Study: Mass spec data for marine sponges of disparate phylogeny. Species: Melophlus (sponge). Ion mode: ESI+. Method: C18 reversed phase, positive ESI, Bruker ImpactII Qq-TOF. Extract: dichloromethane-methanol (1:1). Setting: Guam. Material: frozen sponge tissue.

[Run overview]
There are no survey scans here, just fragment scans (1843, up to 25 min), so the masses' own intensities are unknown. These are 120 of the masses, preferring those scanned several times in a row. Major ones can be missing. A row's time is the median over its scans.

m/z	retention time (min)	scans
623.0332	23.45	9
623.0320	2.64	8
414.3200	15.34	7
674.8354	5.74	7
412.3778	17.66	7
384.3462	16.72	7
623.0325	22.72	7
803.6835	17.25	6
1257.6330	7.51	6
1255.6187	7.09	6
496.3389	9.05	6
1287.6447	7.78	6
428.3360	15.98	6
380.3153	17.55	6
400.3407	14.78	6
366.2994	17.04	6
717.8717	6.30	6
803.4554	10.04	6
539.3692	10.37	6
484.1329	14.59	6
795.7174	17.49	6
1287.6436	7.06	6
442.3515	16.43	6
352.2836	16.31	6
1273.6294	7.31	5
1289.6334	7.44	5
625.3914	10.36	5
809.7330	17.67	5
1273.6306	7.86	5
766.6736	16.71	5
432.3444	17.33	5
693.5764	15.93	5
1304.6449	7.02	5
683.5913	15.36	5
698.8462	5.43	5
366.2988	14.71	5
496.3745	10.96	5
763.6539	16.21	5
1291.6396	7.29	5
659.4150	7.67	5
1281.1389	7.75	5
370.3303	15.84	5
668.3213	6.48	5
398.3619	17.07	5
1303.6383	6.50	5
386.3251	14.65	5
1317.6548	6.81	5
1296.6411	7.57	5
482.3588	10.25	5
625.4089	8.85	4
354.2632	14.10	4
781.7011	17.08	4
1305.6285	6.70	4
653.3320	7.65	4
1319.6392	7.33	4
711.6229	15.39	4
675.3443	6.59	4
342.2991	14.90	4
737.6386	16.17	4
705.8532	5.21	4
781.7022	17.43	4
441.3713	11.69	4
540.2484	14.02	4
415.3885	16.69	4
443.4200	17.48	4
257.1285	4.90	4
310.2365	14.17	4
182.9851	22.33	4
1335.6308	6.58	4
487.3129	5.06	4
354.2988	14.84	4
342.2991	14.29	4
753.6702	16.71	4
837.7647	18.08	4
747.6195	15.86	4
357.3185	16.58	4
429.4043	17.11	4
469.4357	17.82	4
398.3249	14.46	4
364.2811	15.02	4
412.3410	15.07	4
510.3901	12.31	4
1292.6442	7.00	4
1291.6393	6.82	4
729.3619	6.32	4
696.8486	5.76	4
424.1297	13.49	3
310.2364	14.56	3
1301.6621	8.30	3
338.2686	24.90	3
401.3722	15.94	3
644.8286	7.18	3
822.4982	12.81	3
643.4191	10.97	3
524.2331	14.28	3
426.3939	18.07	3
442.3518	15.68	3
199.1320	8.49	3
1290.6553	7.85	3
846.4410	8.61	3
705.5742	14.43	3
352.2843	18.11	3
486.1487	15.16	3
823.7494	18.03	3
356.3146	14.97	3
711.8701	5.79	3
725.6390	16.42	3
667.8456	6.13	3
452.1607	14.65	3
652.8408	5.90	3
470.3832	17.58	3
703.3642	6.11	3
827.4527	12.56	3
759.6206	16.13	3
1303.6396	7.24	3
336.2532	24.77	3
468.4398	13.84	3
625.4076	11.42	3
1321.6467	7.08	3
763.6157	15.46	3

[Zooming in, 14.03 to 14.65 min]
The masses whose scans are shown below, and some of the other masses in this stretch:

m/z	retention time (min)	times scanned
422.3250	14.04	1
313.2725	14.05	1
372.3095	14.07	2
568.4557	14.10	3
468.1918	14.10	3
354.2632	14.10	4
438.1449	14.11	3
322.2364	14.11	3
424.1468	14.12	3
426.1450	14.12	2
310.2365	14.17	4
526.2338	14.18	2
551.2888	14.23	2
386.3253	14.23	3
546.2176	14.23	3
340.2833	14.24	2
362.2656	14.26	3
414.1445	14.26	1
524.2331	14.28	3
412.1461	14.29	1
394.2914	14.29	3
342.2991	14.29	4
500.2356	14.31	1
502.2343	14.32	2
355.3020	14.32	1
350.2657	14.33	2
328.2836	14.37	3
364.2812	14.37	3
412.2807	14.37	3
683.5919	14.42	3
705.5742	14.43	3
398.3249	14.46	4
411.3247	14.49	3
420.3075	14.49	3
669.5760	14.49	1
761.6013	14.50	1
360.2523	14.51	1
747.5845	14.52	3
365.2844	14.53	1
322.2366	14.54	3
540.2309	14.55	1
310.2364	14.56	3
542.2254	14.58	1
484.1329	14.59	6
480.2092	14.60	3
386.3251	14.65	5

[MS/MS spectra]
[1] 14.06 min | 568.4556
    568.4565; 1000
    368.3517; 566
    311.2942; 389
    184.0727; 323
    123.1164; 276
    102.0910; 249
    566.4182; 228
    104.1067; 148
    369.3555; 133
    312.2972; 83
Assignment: Fragments with one fitting formula: 123.1164 C9H15+, 104.1067 C5H14NO+, 102.0910 C5H12NO+.

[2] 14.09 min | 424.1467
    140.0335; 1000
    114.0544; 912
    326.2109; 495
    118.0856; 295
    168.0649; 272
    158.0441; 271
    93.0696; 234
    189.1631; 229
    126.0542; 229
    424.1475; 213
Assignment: Fragments with one fitting formula: 140.0335 C6H6NO3+, 118.0856 C5H12NO2+, 114.0544 C5H8NO2+, 93.0696 C7H9+.

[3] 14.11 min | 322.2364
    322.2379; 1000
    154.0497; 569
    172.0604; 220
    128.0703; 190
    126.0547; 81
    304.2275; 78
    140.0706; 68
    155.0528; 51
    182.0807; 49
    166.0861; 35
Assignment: Ion C19H32NO3+, likely [M+H]+ of C19H31NO3; structure open. Confidence 0.76.
Peak formulas, by exact mass: 126.0547 C6H8NO2+ | 128.0703 C6H10NO2+ | 140.0706 C7H10NO2+ | 154.0497 C7H8NO3+ | 166.0861 C9H12NO2+ | 182.0807 C9H12NO3+ | 304.2275 C19H30NO2+ (H2O lost) | 322.2379 C19H32NO3+ precursor

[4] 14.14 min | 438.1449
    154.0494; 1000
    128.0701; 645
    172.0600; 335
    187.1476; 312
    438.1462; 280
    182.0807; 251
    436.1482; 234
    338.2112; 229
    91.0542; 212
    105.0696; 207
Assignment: Fragments with one fitting formula: 154.0494 C7H8NO3+, 105.0696 C8H9+, 91.0542 C7H7+.

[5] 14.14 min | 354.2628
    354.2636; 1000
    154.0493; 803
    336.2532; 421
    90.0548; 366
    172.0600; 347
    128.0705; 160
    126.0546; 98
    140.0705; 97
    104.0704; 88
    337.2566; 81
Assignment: Ion C20H36NO4+, likely [M+H]+ of C20H35NO4; structure open. Confidence 0.96.
Peak formulas, by exact mass: 90.0548 C3H8NO2+ | 104.0704 C4H10NO2+ | 126.0546 C6H8NO2+ | 128.0705 C6H10NO2+ | 140.0705 C7H10NO2+ | 154.0493 C7H8NO3+ | 172.0600 C7H10NO4+ | 336.2532 C20H34NO3+ (H2O lost) | 354.2636 C20H36NO4+ precursor

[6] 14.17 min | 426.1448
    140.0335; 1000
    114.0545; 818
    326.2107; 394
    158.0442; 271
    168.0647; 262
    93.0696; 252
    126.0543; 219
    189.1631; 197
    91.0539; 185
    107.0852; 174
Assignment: Fragments with one fitting formula: 140.0335 C6H6NO3+, 114.0545 C5H8NO2+, 107.0852 C8H11+, 93.0696 C7H9+, 91.0539 C7H7+.

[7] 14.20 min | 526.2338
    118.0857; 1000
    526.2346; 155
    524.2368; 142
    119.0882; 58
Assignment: Candidate ion formulas, none certain: C28H33FN3O6+, score 0.09. Fragments with one fitting formula: 118.0857 C5H12NO2+.

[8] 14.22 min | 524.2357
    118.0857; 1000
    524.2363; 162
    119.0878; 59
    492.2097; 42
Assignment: Candidate ion formulas, none certain: C19H42NO13S+, score 0.12. Fragments with one fitting formula: 118.0857 C5H12NO2+.

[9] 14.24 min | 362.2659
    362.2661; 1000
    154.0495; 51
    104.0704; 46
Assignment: Ion formula C20H37NNaO3+; adduct and structure open. This ion alone may not settle the call.

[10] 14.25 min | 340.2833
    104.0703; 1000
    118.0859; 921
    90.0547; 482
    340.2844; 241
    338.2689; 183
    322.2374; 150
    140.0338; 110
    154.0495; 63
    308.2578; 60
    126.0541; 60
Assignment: Ion C20H38NO3+, likely [M+H]+ of C20H37NO3; structure open. Confidence 0.98. Class: Carboxylic acids and derivatives.
Peak formulas, by exact mass: 90.0547 C3H8NO2+ | 104.0703 C4H10NO2+ | 118.0859 C5H12NO2+ | 126.0541 C6H8NO2+ | 308.2578 C19H34NO2+ (CH4O lost) | 340.2844 C20H38NO3+ precursor

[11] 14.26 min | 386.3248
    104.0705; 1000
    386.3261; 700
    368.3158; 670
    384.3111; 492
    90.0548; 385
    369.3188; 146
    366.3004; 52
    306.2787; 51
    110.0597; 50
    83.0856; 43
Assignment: Ion formula C22H44NO4+; adduct and structure open. Confidence 1.00.
Peak formulas, by exact mass: 83.0856 C6H11+ | 90.0548 C3H8NO2+ | 104.0705 C4H10NO2+ | 110.0597 C6H8NO+ | 306.2787 C20H36NO+ | 368.3158 C22H42NO3+ (H2O lost) | 386.3261 C22H44NO4+ precursor

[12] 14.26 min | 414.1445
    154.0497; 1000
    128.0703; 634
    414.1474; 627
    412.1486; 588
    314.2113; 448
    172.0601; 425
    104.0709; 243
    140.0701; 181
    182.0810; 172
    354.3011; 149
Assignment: Fragments with one fitting formula: 154.0497 C7H8NO3+, 128.0703 C6H10NO2+, 104.0709 C4H10NO2+.

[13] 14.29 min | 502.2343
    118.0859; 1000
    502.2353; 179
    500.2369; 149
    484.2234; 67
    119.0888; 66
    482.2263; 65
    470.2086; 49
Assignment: Candidate ion formulas, none certain: C26H33FN3O6+, score 0.11. Fragments with one fitting formula: 118.0859 C5H12NO2+.

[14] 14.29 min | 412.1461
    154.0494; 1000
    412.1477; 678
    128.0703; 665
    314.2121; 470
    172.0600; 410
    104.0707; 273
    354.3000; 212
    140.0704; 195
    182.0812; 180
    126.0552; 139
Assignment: Fragments with one fitting formula: 154.0494 C7H8NO3+, 140.0704 C7H10NO2+, 128.0703 C6H10NO2+, 126.0552 C6H8NO2+, 104.0707 C4H10NO2+.

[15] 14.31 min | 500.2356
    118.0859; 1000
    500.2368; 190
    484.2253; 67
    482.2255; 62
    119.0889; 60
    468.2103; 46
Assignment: Candidate ion formulas, none certain: C30H34N3O2S+, score 0.55. The first would be C30H33N3O2S as [M+H]+. Under C30H34N3O2S+: assigned product ions: 482.2255 C30H32N3OS+, 468.2103 C29H30N3OS+, 118.0859 C5H12NO2+.

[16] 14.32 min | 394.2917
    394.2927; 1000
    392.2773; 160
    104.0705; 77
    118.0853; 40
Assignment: Ion formula C21H41NNaO4+; adduct and structure open. This ion alone may not settle the call.

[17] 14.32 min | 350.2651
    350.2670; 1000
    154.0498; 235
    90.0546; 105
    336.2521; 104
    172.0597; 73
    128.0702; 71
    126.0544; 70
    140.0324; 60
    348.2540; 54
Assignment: Ion formula C19H37NNaO3+; adduct and structure open. This ion alone may not settle the call.

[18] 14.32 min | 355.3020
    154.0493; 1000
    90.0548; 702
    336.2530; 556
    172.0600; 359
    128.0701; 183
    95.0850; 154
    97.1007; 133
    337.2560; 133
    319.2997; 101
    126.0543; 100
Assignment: Fragments with one fitting formula: 97.1007 C7H13+, 95.0850 C7H11+, 90.0548 C3H8NO2+.

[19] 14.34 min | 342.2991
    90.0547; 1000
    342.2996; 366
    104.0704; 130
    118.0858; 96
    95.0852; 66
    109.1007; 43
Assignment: Ion formula C20H40NO3+; adduct and structure open. Confidence 1.00. Class: Carboxylic acids and derivatives.
Peak formulas, by exact mass: 90.0547 C3H8NO2+ | 95.0852 C7H11+ | 104.0704 C4H10NO2+ | 109.1007 C8H13+ | 118.0858 C5H12NO2+ | 342.2996 C20H40NO3+ precursor

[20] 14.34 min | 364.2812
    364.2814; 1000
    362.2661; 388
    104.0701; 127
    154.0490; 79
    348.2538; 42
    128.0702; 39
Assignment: Ion formula C20H39NNaO3+; adduct and structure open. This ion alone may not settle the call.

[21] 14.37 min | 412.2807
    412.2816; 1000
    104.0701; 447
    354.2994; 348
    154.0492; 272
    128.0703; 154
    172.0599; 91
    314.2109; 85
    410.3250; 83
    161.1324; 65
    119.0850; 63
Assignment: Fragments with one fitting formula: 161.1324 C12H17+, 128.0703 C6H10NO2+, 119.0850 C9H11+, 104.0701 C4H10NO2+.

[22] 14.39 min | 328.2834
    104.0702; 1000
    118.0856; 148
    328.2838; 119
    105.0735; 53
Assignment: Ion C19H38NO3+, likely [M+H]+ of C19H37NO3; structure open. Confidence 0.76.
Peak formulas, by exact mass: 104.0702 C4H10NO2+ | 118.0856 C5H12NO2+ | 328.2838 C19H38NO3+ precursor

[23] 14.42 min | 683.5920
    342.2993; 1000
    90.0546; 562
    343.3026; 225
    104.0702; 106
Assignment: Ion formula C40H79N2O6+; adduct and structure open. Confidence 0.99. Class: Carboxylic acids and derivatives.
Peak formulas, by exact mass: 90.0546 C3H8NO2+ | 104.0702 C4H10NO2+ | 342.2993 C20H40NO3+

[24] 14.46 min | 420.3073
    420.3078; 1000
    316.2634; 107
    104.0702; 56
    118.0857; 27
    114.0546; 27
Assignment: Ion C23H43NNaO4+, likely [M+Na]+ of C23H43NO4; structure open. Confidence 0.83. Class: Carboxylic acids and derivatives. This ion alone may not settle the call.
Peak formulas, by exact mass: 104.0702 C4H10NO2+ | 114.0546 C5H8NO2+ | 118.0857 C5H12NO2+ | 316.2634 C21H34NO+ | 420.3078 C23H43NNaO4+ precursor

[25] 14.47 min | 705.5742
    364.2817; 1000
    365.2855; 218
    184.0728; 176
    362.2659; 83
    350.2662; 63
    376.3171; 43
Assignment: Tentative composition C40H78N2NaO6+. Confidence 0.78.
Peak formulas, by exact mass: 350.2662 C19H37NNaO3+ | 362.2659 C20H37NNaO3+ | 364.2817 C20H39NNaO3+ | 376.3171 C22H43NNaO2+

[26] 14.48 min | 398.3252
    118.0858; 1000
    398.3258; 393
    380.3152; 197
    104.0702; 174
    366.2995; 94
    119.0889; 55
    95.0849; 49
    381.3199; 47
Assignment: Appears at about the same time as scan 24, and the two masses fit one molecule, C23H43NO4, as [M+Na]+ there and [M+H]+ here. That would make the ion C23H44NO4+.
Peak formulas, by exact mass: 95.0849 C7H11+ | 104.0702 C4H10NO2+ | 118.0858 C5H12NO2+ | 366.2995 C22H40NO3+ (CH4O lost) | 380.3152 C23H42NO3+ (H2O lost) | 398.3258 C23H44NO4+ precursor

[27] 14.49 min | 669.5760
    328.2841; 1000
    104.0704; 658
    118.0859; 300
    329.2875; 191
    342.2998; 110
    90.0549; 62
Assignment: Candidate ion formulas, none certain: C39H77N2O6+, score 0.47. Fragments with one fitting formula: 118.0859 C5H12NO2+, 104.0704 C4H10NO2+, 90.0549 C3H8NO2+.

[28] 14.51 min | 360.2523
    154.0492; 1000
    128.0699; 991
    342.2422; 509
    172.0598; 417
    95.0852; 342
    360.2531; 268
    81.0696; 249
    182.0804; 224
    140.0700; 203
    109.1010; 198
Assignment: Ion C22H34NO3+, likely [M+H]+ of C22H33NO3; structure open. Confidence 0.93.
Peak formulas, by exact mass: 81.0696 C6H9+ | 95.0852 C7H11+ | 109.1010 C8H13+ | 128.0699 C6H10NO2+ | 140.0700 C7H10NO2+ | 154.0492 C7H8NO3+ | 182.0804 C9H12NO3+ | 342.2422 C22H32NO2+ (H2O lost) | 360.2531 C22H34NO3+ precursor

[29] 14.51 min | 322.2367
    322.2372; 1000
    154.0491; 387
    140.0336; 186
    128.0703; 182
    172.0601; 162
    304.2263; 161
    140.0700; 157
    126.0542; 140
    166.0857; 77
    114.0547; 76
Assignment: Ion C19H32NO3+, likely [M+H]+ of C19H31NO3; structure open. Confidence 0.75.
Peak formulas, by exact mass: 114.0547 C5H8NO2+ | 126.0542 C6H8NO2+ | 128.0703 C6H10NO2+ | 140.0336 C6H6NO3+ | 140.0700 C7H10NO2+ | 154.0491 C7H8NO3+ | 166.0857 C9H12NO2+ | 304.2263 C19H30NO2+ (H2O lost) | 322.2372 C19H32NO3+ precursor

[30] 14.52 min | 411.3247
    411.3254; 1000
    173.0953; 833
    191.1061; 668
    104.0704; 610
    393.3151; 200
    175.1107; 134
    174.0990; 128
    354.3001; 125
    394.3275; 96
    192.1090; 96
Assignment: Ion C28H43O2+, likely [M+H]+ of C28H42O2; structure open. Confidence 0.82. Class: Steroids and steroid derivatives.
Possible structures (probability): C=C(CCC(C)C1CCC2C3=C(CCC21C)C1(C)CCC(O)CC1=CC3=O)C(C)C as [M+H]+ (in silico) 9% | Ergosterol peroxide, CC(C)C(C)C=CC(C)C1CCC2C1(C)CCC1C23C=CC2(CC(O)CCC12C)OO3 as [M+H-H2O]+ 4% | something else 87%
Peak formulas, by exact mass: 173.0953 C12H13O+ | 175.1107 C12H15O+ | 191.1061 C12H15O2+ | 393.3151 C28H41O+ (H2O lost) | 411.3254 C28H43O2+ precursor

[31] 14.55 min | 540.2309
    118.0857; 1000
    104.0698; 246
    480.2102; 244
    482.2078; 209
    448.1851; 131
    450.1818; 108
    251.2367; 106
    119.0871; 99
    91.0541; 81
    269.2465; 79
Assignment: Precursor loses C2H4O2 to 480.2102. Fragments with one fitting formula: 118.0857 C5H12NO2+, 104.0698 C4H10NO2+, 91.0541 C7H7+.

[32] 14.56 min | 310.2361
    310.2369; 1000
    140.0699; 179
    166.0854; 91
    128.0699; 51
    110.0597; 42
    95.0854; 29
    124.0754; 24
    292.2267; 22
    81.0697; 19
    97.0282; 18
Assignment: Level 2: C18H31NO3 | [M+H]+ | CCCCCCCCCCCC(=O)c1c(O)c(C)n(C)c1O The spectrum does not place double bonds or branches.
Peak formulas, by exact mass: 81.0697 C6H9+ | 95.0854 C7H11+ | 97.0282 C5H5O2+ | 110.0597 C6H8NO+ | 124.0754 C7H10NO+ | 128.0699 C6H10NO2+ | 140.0699 C7H10NO2+ | 166.0854 C9H12NO2+ | 292.2267 C18H30NO2+ (H2O lost) | 310.2369 C18H32NO3+ precursor

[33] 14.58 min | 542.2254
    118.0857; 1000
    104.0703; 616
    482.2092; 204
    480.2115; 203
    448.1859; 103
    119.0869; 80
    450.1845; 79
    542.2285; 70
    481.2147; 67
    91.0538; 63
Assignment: Fragments with one fitting formula: 118.0857 C5H12NO2+, 104.0703 C4H10NO2+, 91.0538 C7H7+.

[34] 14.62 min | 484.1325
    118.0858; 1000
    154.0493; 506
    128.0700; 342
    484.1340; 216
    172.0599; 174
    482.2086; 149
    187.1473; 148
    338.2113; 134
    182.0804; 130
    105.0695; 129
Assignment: Candidate ion formulas, none certain: C21H21F3N3O7+, score 0.18; C23H22N3O9+, score 0.17. Fragments with one fitting formula: 118.0858 C5H12NO2+, 105.0695 C8H9+.

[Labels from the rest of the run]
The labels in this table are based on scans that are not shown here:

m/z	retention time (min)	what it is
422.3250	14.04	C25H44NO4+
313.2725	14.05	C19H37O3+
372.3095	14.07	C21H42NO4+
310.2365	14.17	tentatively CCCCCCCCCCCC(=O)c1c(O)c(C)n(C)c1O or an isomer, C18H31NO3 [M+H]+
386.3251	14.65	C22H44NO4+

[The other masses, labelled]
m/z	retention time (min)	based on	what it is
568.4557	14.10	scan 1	unassigned
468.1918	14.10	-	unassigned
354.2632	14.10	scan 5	probably C20H35NO4 [M+H]+
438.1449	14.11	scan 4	unassigned
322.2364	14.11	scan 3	probably C19H31NO3 [M+H]+
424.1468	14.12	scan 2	unassigned
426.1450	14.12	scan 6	unassigned
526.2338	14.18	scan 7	unassigned
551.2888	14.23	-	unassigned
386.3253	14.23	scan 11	C22H44NO4+
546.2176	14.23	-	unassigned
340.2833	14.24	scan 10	probably C20H37NO3 [M+H]+
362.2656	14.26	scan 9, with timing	probably [M+Na]+ of the molecule that gives 340.2833 (C20H37NO3)
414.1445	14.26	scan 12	unassigned
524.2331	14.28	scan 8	unassigned
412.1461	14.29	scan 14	unassigned
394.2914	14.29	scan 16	probably C21H41NNaO4+
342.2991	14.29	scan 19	C20H40NO3+
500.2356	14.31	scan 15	unassigned
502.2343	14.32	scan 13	unassigned
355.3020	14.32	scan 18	unassigned
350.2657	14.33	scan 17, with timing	probably [M+Na]+ of the molecule that gives 328.2836 (C19H37NO3)
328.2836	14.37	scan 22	probably C19H37NO3 [M+H]+
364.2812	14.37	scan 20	probably C20H39NNaO3+
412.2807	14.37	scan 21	unassigned
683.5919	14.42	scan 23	C40H79N2O6+
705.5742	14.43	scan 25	tentatively C40H78N2NaO6+
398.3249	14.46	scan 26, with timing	probably [M+H]+ of the molecule that gives 420.3075 (C23H43NO4)
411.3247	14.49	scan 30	probably C28H42O2 [M+H]+
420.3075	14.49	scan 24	probably C23H43NO4 [M+Na]+
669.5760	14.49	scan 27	unassigned
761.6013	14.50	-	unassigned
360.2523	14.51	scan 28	probably C22H33NO3 [M+H]+
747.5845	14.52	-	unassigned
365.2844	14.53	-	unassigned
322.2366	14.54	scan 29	probably C19H31NO3 [M+H]+
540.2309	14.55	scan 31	unassigned
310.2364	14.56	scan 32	putatively CCCCCCCCCCCC(=O)c1c(O)c(C)n(C)c1O or an isomer, C18H31NO3 [M+H]+
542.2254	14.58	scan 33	unassigned
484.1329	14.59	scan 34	unassigned
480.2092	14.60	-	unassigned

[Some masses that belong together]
- At 14.24 min, 2 masses probably come from one molecule, C20H37NO3: 340.2833 [M+H]+ and 362.2656 [M+Na]+.
- At 14.37 min, 2 masses probably come from one molecule, C19H37NO3: 328.2836 [M+H]+ and 350.2657 [M+Na]+.
- At 14.49 min, 2 masses probably come from one molecule, C23H43NO4: 420.3075 [M+Na]+ and 398.3249 [M+H]+.